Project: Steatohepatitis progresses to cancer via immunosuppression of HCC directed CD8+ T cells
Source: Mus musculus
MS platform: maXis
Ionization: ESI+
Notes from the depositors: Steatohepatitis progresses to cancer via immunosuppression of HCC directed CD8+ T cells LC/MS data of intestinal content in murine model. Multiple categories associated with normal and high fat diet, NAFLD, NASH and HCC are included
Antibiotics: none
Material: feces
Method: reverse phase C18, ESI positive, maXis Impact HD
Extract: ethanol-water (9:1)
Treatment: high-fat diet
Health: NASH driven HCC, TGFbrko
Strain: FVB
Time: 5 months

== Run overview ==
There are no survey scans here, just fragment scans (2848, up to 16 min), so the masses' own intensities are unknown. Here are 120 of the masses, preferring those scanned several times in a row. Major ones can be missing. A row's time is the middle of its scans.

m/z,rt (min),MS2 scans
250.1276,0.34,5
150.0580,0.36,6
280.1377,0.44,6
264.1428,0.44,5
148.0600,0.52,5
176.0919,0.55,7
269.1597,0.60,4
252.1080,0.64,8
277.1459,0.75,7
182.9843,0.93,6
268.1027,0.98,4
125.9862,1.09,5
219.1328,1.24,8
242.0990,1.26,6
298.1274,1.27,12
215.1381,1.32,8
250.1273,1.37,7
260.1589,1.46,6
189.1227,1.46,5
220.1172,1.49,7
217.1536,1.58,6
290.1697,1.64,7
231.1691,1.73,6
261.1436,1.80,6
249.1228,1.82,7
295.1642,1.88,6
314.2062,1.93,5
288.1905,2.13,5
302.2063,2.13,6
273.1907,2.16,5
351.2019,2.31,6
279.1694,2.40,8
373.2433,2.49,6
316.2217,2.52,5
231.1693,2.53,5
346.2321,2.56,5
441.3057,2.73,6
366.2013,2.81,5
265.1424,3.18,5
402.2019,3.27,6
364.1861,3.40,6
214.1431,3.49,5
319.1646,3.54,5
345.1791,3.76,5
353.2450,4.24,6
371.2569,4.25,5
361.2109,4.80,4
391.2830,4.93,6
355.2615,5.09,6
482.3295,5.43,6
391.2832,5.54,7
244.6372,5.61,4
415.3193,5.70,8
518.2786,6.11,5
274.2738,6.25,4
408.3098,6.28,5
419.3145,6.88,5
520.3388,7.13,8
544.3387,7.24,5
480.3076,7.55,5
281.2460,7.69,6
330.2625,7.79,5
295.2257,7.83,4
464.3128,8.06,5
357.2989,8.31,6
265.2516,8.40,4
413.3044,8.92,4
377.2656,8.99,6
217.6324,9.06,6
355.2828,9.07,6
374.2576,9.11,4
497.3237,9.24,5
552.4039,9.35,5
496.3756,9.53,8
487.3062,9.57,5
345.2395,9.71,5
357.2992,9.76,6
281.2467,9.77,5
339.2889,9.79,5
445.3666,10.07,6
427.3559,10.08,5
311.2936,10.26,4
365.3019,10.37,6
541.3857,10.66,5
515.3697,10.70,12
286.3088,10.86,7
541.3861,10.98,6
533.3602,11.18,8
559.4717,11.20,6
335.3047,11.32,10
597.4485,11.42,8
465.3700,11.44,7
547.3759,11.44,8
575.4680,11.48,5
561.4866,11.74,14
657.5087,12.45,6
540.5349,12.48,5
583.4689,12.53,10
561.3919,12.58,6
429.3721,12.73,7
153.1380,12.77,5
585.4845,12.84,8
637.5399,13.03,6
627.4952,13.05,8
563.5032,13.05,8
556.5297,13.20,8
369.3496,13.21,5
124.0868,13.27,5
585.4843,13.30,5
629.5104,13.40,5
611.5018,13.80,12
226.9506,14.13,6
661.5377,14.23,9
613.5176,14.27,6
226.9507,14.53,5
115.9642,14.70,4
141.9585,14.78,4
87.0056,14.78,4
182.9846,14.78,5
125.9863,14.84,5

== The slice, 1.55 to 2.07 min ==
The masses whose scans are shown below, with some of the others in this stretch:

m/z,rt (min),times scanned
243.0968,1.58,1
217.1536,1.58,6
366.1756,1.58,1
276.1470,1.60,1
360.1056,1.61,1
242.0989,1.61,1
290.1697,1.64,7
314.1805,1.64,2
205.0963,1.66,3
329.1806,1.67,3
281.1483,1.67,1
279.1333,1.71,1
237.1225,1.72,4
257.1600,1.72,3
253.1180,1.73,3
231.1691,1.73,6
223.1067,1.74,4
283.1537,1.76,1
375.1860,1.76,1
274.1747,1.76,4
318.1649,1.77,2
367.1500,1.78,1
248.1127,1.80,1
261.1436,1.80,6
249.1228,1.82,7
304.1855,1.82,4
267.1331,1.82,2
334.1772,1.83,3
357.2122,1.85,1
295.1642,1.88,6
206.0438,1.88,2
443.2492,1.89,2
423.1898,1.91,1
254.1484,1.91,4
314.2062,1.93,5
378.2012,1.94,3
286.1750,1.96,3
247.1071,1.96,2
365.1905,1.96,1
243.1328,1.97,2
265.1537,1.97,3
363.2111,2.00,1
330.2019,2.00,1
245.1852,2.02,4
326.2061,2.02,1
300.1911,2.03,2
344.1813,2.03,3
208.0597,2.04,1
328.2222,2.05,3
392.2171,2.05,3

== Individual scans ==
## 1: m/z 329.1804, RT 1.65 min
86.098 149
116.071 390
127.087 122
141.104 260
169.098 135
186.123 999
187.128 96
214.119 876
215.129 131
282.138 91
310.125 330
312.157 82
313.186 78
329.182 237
Tentatively Asn-Val-Pro, CC(C)C(NC(=O)C(N)CC(N)=O)C(=O)N1CCCC1C(=O)O or a related isomer (C14H24N4O5, [M+H]+). Estimated probability 0.50.
Ranked candidates for C14H24N4O5 [M+H]+:
  Asn-Val-Pro, CC(C)C(NC(=O)C(N)CC(N)=O)C(=O)N1CCCC1C(=O)O (43%)
  not listed (57%)
Assigned peaks:
  86.098 C5H12N+
  116.071 C5H10NO2+
  127.087 C6H11N2O+
  169.098 C8H13N2O2+ (loss of C6H12N2O3)
  186.123 C8H16N3O2+ (loss of C6H9NO3)
  214.119 C9H16N3O3+ (loss of C5H9NO2)
  312.157 C14H22N3O5+ (loss of NH3)
  329.182 precursor

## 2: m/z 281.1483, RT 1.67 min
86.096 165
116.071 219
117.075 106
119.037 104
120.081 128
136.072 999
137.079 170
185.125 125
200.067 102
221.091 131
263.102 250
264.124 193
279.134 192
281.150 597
Likely formula C14H20N2O4 ([M+H]+, ion C14H21N2O4+). Estimated probability 0.83. Class: Carboxylic acids and derivatives.
Ranked candidates for C14H20N2O4 [M+H]+:
  Tyrosyl-Valine, CC(C)C(NC(=O)C(N)Cc1ccc(O)cc1)C(=O)O (10%)
  CCCC(NC(=O)C(N)Cc1ccc(O)cc1)C(=O)O (in silico) (5%)
  not listed (85%)
Assigned peaks:
  86.096 C5H12N+ (loss of C9H9NO4)
  116.071 C5H10NO2+ (loss of C9H11NO2)
  120.081 C8H10N+ (loss of C6H11NO4)
  221.091 C11H13N2O3+ (loss of C3H8O)
  264.124 C14H18NO4+ (loss of NH3)
  281.150 precursor

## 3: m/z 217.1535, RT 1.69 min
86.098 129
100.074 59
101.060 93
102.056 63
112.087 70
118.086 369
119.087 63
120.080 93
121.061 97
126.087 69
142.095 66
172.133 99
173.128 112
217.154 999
Best ion formula, uncertain: C10H21N2O3+. Estimated probability 0.59.
Assigned peaks:
  101.060 C5H9O2+ (loss of C5H12N2O)
  102.056 C4H8NO2+ (loss of C6H13NO)
  118.086 C5H12NO2+ (loss of C5H9NO)
  119.087 C9H11+
  120.080 C8H10N+
  121.061 C3H9N2O3+ (loss of C7H12)
  172.133 C9H18NO2+ (loss of CH3NO)
  173.128 C8H17N2O2+ (loss of C2H4O)
  217.154 precursor

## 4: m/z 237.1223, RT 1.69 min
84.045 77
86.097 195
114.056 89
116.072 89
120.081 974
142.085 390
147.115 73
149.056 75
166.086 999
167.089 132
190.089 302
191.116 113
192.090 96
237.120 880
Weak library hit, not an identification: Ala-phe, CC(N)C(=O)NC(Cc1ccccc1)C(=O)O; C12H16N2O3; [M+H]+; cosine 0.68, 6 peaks. Formula candidates: C12H17N2O3+, score 0.92. Top candidate: [M+H]+ of C12H16N2O3. If C12H17N2O3+: peaks explained: 166.086 C9H12NO2+, 142.085 C7H12NO2+, 120.081 C8H10N+, 114.056 C5H8NO2+, 86.097 C5H12N+, 84.045 C4H6NO+. Precursor loses CH2O2 to 191.116.

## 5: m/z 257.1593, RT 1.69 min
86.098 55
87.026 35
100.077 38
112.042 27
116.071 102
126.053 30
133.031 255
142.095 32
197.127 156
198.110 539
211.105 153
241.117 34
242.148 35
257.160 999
Best ion formula, uncertain: C11H21N4O3+. A better scan would help confirm this. Estimated probability 0.55.
Assigned peaks:
  100.077 C5H10NO+ (loss of C6H11N3O2)
  116.071 C5H10NO2+ (loss of C6H11N3O)
  197.127 C10H17N2O2+ (loss of CH4N2O)
  257.160 precursor

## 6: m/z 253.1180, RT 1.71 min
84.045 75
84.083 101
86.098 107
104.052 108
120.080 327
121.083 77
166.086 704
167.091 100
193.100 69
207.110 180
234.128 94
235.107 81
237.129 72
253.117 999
Tentatively Ser-phe, NC(CO)C(=O)NC(Cc1ccccc1)C(=O)O or a related isomer (C12H16N2O4, [M+H]+). A better scan would help confirm this. Estimated probability 0.54.
Ranked candidates for C12H16N2O4 [M+H]+:
  Ser-phe, NC(CO)C(=O)NC(Cc1ccccc1)C(=O)O (19%)
  not listed (81%)
Assigned peaks:
  84.045 C4H6NO+ (loss of C8H11NO3)
  120.080 C8H10N+ (loss of C4H7NO4)
  166.086 C9H12NO2+ (loss of C3H5NO2)
  235.107 C12H15N2O3+ (loss of H2O)
  253.117 precursor

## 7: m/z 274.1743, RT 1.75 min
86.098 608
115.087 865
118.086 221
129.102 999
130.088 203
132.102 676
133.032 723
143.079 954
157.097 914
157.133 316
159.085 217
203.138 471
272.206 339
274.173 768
Low-mass fragments fit 118.086 C5H12NO2+, 115.087 C5H11N2O+.

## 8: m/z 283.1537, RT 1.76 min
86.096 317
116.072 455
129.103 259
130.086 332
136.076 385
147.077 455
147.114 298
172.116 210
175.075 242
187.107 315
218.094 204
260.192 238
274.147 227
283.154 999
Low-mass fragments fit 129.103 C6H13N2O+, 116.072 C5H10NO2+, 86.096 C5H12N+. Possible markers: 86.096 (leucine or isoleucine immonium).

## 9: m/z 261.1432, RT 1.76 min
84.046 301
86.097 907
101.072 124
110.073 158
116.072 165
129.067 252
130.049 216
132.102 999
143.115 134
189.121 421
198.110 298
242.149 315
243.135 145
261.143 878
Tentatively gamma-Glutamylleucine, CC(C)CC(NC(=O)CCC(N)C(=O)O)C(=O)O or a related isomer (C11H20N2O5, [M+H]+). Estimated probability 0.69. Class: Carboxylic acids and derivatives. A better scan would help confirm this.
Ranked candidates for C11H20N2O5 [M+H]+:
  gamma-Glutamylleucine, CC(C)CC(NC(=O)CCC(N)C(=O)O)C(=O)O (45%)
  gamma-Glu-Ile, CCC(C)C(NC(=O)CCC(N)C(=O)O)C(=O)O (15%)
  2-[[(4S)-4-amino-4-carboxybutanoyl]amino]hexanoic acid, CCCCC(NC(=O)CCC(N)C(=O)O)C(=O)O (6%)
  not listed (34%)
Assigned peaks:
  86.097 C5H12N+ (loss of C6H9NO5)
  116.072 C5H10NO2+ (loss of C6H11NO3)
  129.067 C5H9N2O2+ (loss of C6H12O3)
  130.049 C5H8NO3+ (loss of C6H13NO2)
  132.102 C6H14NO2+ (loss of C5H7NO3)
  243.135 C11H19N2O4+ (loss of H2O)
  261.143 precursor

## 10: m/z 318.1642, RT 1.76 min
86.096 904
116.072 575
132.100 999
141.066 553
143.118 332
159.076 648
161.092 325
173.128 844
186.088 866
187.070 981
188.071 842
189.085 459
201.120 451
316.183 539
Low-mass fragments fit 86.096 C5H12N+. Possible markers: 86.096 (leucine or isoleucine immonium).

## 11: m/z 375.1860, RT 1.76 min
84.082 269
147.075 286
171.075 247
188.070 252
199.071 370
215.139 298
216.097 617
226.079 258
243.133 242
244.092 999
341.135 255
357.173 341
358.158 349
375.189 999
Best ion formula, uncertain: C15H27N4O7+. Estimated probability 0.82.
Assigned peaks:
  147.075 C5H11N2O3+
  171.075 C7H11N2O3+
  188.070 C11H10NO2+
  199.071 C8H11N2O4+ (loss of C7H16N2O3)
  215.139 C10H19N2O3+ (loss of C5H8N2O4)
  216.097 C8H14N3O4+ (loss of C7H13NO3)
  243.133 C11H19N2O4+ (loss of C4H8N2O3)
  244.092 C9H14N3O5+ (loss of C6H13NO2)
  357.173 C15H25N4O6+ (loss of H2O)
  358.158 C15H24N3O7+ (loss of NH3)
  375.189 precursor

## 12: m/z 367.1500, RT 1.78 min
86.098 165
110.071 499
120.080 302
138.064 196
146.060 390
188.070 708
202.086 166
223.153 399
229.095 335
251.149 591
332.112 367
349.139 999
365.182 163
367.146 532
Tentatively 1-beta-D-Glucopyranosyl-L-tryptophan, NC(Cc1cn(C2OC(CO)C(O)C(O)C2O)c2ccccc12)C(=O)O or a related isomer (C17H22N2O7, [M+H]+). A better scan would help confirm this. Estimated probability 0.63.
Ranked candidates for C17H22N2O7 [M+H]+:
  1-beta-D-Glucopyranosyl-L-tryptophan, NC(Cc1cn(C2OC(CO)C(O)C(O)C2O)c2ccccc12)C(=O)O (15%)
  Tryptophan 2-C-mannoside, NC(Cc1c(C2OC(CO)C(O)C(O)C2O)[nH]c2ccccc12)C(=O)O (3%)
  not listed (82%)
Assigned peaks:
  120.080 C8H10N+
  146.060 C9H8NO+
  188.070 C11H10NO2+ (loss of C6H13NO5)
  202.086 C12H12NO2+ (loss of C5H11NO5)
  229.095 C13H13N2O2+ (loss of C4H10O5)
  332.112 C17H18NO6+ (loss of H2O + NH3)
  349.139 C17H21N2O6+ (loss of H2O)
  367.146 precursor

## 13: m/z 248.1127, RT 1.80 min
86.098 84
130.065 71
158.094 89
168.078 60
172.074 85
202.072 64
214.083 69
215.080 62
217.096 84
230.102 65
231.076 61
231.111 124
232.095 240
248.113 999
Formula candidates: C10H18NO6+, score 0.77. Top candidate: [M+H]+ of C10H17NO6. If C10H18NO6+: assigned ions: 230.102 C10H16NO5+, 202.072 C8H12NO5+, 130.065 C9H8N+. Precursor loses H2O to 230.102, C2H6O to 202.072.

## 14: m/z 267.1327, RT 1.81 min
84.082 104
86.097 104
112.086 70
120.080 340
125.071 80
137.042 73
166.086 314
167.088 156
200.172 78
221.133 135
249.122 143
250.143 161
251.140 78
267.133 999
Tentatively H-Thr-Phe-OH, CC(O)C(N)C(=O)NC(Cc1ccccc1)C(=O)O or a related isomer (C13H18N2O4, [M+H]+).

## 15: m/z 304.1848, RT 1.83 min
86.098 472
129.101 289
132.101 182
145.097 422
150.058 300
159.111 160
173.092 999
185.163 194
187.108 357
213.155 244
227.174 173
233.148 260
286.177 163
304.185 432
Likely formula C13H25N3O5 ([M+H]+, ion C13H26N3O5+). Estimated probability 0.90.
Assigned peaks:
  86.098 C5H12N+
  129.101 C6H13N2O+ (loss of C7H13NO4)
  132.101 C6H14NO2+ (loss of C7H12N2O3)
  145.097 C6H13N2O2+ (loss of C7H13NO3)
  173.092 C7H13N2O3+ (loss of C6H13NO2)
  187.108 C8H15N2O3+ (loss of C5H11NO2)
  227.174 C12H23N2O2+ (loss of CH3NO3)
  233.148 C10H21N2O4+ (loss of C3H5NO)
  286.177 C13H24N3O4+ (loss of H2O)
  304.185 precursor

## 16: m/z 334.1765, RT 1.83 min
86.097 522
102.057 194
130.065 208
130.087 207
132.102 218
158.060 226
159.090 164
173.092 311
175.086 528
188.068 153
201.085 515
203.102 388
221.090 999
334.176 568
Likely formula C17H23N3O4 ([M+H]+, ion C17H24N3O4+). A better scan would help confirm this. Estimated probability 0.84.
Assigned peaks:
  86.097 C5H12N+
  130.065 C9H8N+
  130.087 C6H12NO2+
  132.102 C6H14NO2+
  158.060 C10H8NO+ (loss of C7H16N2O3)
  173.092 C7H13N2O3+ (loss of C10H11NO)
  175.086 C10H11N2O+ (loss of C7H13NO3)
  203.102 C8H15N2O4+ (loss of C9H9N)
  221.090 C11H13N2O3+ (loss of C6H11NO)
  334.176 precursor

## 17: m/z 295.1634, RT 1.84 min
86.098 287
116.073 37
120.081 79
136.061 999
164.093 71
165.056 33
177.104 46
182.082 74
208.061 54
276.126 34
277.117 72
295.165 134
Likely formula C15H22N2O4 ([M+H]+, ion C15H23N2O4+). A better scan would help confirm this. Estimated probability 0.78.
Assigned peaks:
  120.081 C8H10N+ (loss of C7H13NO4)
  136.061 C4H10NO4+ (loss of C11H13N)
  182.082 C9H12NO3+ (loss of C6H11NO)
  208.061 C10H10NO4+ (loss of C5H13N)
  295.165 precursor

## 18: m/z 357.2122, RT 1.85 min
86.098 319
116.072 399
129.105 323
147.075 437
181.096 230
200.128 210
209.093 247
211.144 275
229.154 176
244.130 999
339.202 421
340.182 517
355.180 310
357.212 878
Best ion formula, uncertain: C16H29N4O5+. Estimated probability 0.81.
Assigned peaks:
  147.075 C5H11N2O3+
  181.096 C9H13N2O2+ (loss of C7H16N2O3)
  200.128 C10H18NO3+ (loss of C6H11N3O2)
  209.093 C10H13N2O3+ (loss of C6H16N2O2)
  211.144 C11H19N2O2+ (loss of C5H10N2O3)
  229.154 C11H21N2O3+ (loss of C5H8N2O2)
  244.130 C10H18N3O4+ (loss of C6H11NO)
  339.202 C16H27N4O4+ (loss of H2O)
  357.212 precursor

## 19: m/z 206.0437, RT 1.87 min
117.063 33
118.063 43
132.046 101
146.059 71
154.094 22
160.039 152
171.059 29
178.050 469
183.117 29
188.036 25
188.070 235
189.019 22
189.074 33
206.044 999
Likely formula C10H7NO4 ([M+H]+, ion C10H8NO4+). Estimated probability 0.90.
Ranked candidates for C10H7NO4 [M+H]+:
  xanthurenic acid, O=C(O)c1cc(O)c2cccc(O)c2n1 (26%)
  not listed (74%)
Assigned peaks:
  132.046 C8H6NO+ (loss of C2H2O3)
  160.039 C9H6NO2+ (loss of CH2O2)
  178.050 C9H8NO3+ (loss of CO)
  206.044 precursor

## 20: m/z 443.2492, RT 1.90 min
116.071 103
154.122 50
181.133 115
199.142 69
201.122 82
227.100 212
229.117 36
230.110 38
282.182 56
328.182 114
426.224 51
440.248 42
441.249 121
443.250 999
Likely formula C20H34N4O7 ([M+H]+, ion C20H35N4O7+). Estimated probability 0.79.
Assigned peaks:
  116.071 C5H10NO2+
  154.122 C9H16NO+
  181.133 C10H17N2O+
  199.142 C10H19N2O2+
  201.122 C9H17N2O3+
  229.117 C10H17N2O4+
  282.182 C14H24N3O3+ (loss of C6H11NO4)
  426.224 C20H32N3O7+ (loss of NH3)
  443.250 precursor

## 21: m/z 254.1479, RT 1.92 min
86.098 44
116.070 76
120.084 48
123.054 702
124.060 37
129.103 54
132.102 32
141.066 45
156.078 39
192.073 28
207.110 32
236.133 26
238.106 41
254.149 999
Likely formula C12H19N3O3 ([M+H]+, ion C12H20N3O3+). Estimated probability 0.77. Class: Carboxylic acids and derivatives. A better scan would help confirm this.
Assigned peaks:
  116.070 C5H10NO2+ (loss of C7H10N2O)
  123.054 C6H7N2O+ (loss of C6H13NO2)
  129.103 C6H13N2O+ (loss of C6H7NO2)
  132.102 C6H14NO2+ (loss of C6H6N2O)
  141.066 C6H9N2O2+ (loss of C6H11NO)
  254.149 precursor

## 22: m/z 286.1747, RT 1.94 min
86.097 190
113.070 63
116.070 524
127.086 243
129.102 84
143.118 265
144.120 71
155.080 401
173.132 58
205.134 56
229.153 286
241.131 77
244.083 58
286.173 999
Formula candidates: C13H24N3O4+, score 0.77. Top candidate: [M+H]+ of C13H23N3O4. If C13H24N3O4+: fragment formulas: 229.153 C11H21N2O3+, 205.134 C12H17N2O+, 155.080 C7H11N2O2+, 143.118 C7H15N2O+, 129.102 C6H13N2O+, 127.086 C6H11N2O+, 116.070 C5H10NO2+, 113.070 C5H9N2O+, 86.097 C5H12N+.

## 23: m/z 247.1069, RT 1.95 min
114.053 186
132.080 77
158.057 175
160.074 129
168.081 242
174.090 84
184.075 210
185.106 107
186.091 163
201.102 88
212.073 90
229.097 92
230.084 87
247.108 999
Precursor loses H2O to 229.097, CH2O2 to 201.102.

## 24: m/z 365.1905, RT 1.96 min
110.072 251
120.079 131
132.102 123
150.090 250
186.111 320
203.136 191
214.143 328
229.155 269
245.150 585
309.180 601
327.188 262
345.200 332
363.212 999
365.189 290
Best ion formula, uncertain: C15H29N2O8+. The call may need more than this one scan. Estimated probability 0.60.
Assigned peaks:
  132.102 C6H14NO2+
  150.090 C9H12NO+
  186.111 C9H16NO3+ (loss of C6H13NO5)
  214.143 C11H20NO3+ (loss of C4H9NO5)
  229.155 C11H21N2O3+ (loss of C4H8O5)
  245.150 C11H21N2O4+ (loss of C4H8O4)
  365.189 precursor

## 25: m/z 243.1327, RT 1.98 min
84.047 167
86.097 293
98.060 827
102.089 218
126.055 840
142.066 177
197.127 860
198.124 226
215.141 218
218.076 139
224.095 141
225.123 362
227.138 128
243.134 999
Likely formula C11H18N2O4 ([M+H]+, ion C11H19N2O4+). Estimated probability 0.76. Class: Carboxylic acids and derivatives.
Assigned peaks:
  86.097 C5H12N+ (loss of C6H7NO4)
  98.060 C5H8NO+ (loss of C6H11NO3)
  126.055 C6H8NO2+ (loss of C5H11NO2)
  142.066 C10H8N+
  197.127 C10H17N2O2+ (loss of CH2O2)
  225.123 C11H17N2O3+ (loss of H2O)
  243.134 precursor

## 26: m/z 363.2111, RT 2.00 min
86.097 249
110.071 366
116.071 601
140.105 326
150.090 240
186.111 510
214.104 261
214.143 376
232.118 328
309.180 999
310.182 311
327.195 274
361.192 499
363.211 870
Best ion formula, uncertain: C16H31N2O7+. A better scan would help confirm this. Estimated probability 0.72.
Assigned peaks:
  86.097 C5H12N+
  116.071 C5H10NO2+
  150.090 C9H12NO+
  186.111 C9H16NO3+ (loss of C7H15NO4)
  214.143 C11H20NO3+ (loss of C5H11NO4)
  232.118 C10H18NO5+ (loss of C6H13NO2)
  309.180 C16H25N2O4+ (loss of 3 H2O)
  363.211 precursor

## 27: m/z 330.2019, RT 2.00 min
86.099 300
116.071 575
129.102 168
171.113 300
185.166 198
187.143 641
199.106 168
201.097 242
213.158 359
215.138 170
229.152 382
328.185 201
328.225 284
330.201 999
Best ion formula, uncertain: C15H28N3O5+. Estimated probability 0.87. Class: Carboxylic acids and derivatives.
Ranked candidates for C15H27N3O5 [M+H]+:
  Ile-Thr-Pro, CCC(C)C(N)C(=O)NC(C(=O)N1CCCC1C(=O)O)C(C)O (10%)
  Thr-Ile-Pro, CCC(C)C(NC(=O)C(N)C(C)O)C(=O)N1CCCC1C(=O)O (9%)
  Thr-Leu-Pro, CC(C)CC(NC(=O)C(N)C(C)O)C(=O)N1CCCC1C(=O)O (7%)
  CC(C)CC(NC(=O)C(N)CCO)C(=O)N1CCCC1C(=O)O (in silico) (3%)
  CCC(C)C(NC(=O)C(N)CCO)C(=O)N1CCCC1C(=O)O (in silico) (3%)
  not listed (68%)
Assigned peaks:
  116.071 C5H10NO2+
  129.102 C6H13N2O+
  171.113 C8H15N2O2+ (loss of C7H13NO3)
  187.143 C9H19N2O2+ (loss of C6H9NO3)
  199.106 C9H15N2O3+ (loss of C6H13NO2)
  213.158 C11H21N2O2+ (loss of C4H7NO3)
  215.138 C10H19N2O3+ (loss of C5H9NO2)
  229.152 C11H21N2O3+ (loss of C4H7NO2)
  330.201 precursor

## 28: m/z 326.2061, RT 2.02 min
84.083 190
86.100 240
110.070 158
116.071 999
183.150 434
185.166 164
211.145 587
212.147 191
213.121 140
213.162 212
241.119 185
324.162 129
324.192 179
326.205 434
Likely formula C16H27N3O4 ([M+H]+, ion C16H28N3O4+). Estimated probability 0.81.
Ranked candidates for C16H27N3O4 [M+H]+:
  Ile-Pro-Pro, CCC(C)C(N)C(=O)N1CCCC1C(=O)N1CCCC1C(=O)O (19%)
  Leu-Pro-Pro, CC(C)CC(N)C(=O)N1CCCC1C(=O)N1CCCC1C(=O)O (10%)
  Pro-Leu-Pro, CC(C)CC(NC(=O)C1CCCN1)C(=O)N1CCCC1C(=O)O (9%)
  Pro-Ile-Pro, CCC(C)C(NC(=O)C1CCCN1)C(=O)N1CCCC1C(=O)O (8%)
  not listed (54%)
Assigned peaks:
  110.070 C5H8N3+
  116.071 C5H10NO2+
  183.150 C10H19N2O+ (loss of C6H9NO3)
  185.166 C10H21N2O+ (loss of C6H7NO3)
  211.145 C11H19N2O2+ (loss of C5H9NO2)
  241.119 C11H17N2O4+ (loss of C5H11N)
  326.205 precursor

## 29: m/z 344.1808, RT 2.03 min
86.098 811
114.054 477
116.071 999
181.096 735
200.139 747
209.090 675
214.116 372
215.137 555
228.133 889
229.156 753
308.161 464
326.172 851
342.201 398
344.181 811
Likely formula C15H25N3O6 ([M+H]+, ion C15H26N3O6+). Estimated probability 0.76.
Assigned peaks:
  86.098 C5H12N+
  114.054 C5H8NO2+
  116.071 C5H10NO2+
  181.096 C9H13N2O2+ (loss of C6H13NO4)
  200.139 C9H18N3O2+ (loss of C6H8O4)
  209.090 C10H13N2O3+ (loss of C5H13NO3)
  215.137 C10H19N2O3+ (loss of C5H7NO3)
  228.133 C10H18N3O3+ (loss of C5H8O3)
  229.156 C11H21N2O3+ (loss of C4H5NO3)
  308.161 C15H22N3O4+ (loss of 2 H2O)
  326.172 C15H24N3O5+ (loss of H2O)
  344.181 precursor

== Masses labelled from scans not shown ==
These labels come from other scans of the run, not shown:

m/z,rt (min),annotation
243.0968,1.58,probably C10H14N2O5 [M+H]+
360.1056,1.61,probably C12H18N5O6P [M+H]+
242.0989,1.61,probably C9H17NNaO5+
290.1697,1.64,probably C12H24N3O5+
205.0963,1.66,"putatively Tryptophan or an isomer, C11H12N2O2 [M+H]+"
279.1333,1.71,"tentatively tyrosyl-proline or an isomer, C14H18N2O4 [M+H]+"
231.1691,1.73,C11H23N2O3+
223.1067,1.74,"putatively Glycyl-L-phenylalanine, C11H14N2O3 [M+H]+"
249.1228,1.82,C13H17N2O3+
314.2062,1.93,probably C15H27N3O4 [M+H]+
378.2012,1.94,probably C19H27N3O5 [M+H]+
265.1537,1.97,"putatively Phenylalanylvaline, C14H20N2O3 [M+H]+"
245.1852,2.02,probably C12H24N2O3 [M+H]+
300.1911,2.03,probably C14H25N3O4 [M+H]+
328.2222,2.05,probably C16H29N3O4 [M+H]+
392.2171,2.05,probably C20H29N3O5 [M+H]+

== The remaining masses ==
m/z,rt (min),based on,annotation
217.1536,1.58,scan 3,tentatively C10H21N2O3+
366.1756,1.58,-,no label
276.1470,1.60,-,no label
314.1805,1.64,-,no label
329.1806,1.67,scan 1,"tentatively Asn-Val-Pro or an isomer, C14H24N4O5 [M+H]+"
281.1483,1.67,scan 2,probably C14H20N2O4 [M+H]+
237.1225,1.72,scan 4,no label
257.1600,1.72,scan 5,tentatively C11H21N4O3+
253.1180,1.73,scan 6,"tentatively Ser-phe or an isomer, C12H16N2O4 [M+H]+"
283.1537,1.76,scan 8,no label
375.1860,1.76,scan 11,tentatively C15H27N4O7+
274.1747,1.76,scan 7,no label
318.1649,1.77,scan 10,no label
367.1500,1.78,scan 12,"tentatively 1-beta-D-Glucopyranosyl-L-tryptophan or an isomer, C17H22N2O7 [M+H]+"
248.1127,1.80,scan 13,no label
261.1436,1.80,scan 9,"tentatively gamma-Glutamylleucine or an isomer, C11H20N2O5 [M+H]+"
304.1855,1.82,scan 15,probably C13H25N3O5 [M+H]+
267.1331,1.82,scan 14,"tentatively H-Thr-Phe-OH or an isomer, C13H18N2O4 [M+H]+"
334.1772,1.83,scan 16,probably C17H23N3O4 [M+H]+
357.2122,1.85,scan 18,tentatively C16H29N4O5+
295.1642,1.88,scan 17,probably C15H22N2O4 [M+H]+
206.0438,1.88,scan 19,probably C10H7NO4 [M+H]+
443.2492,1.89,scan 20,probably C20H34N4O7 [M+H]+
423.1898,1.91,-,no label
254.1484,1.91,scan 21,probably C12H19N3O3 [M+H]+
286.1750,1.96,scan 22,no label
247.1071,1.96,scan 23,no label
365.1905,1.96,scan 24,tentatively C15H29N2O8+
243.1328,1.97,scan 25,probably C11H18N2O4 [M+H]+
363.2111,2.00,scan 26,tentatively C16H31N2O7+
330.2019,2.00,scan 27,tentatively C15H28N3O5+
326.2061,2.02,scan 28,probably C16H27N3O4 [M+H]+
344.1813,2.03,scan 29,probably C15H25N3O6 [M+H]+
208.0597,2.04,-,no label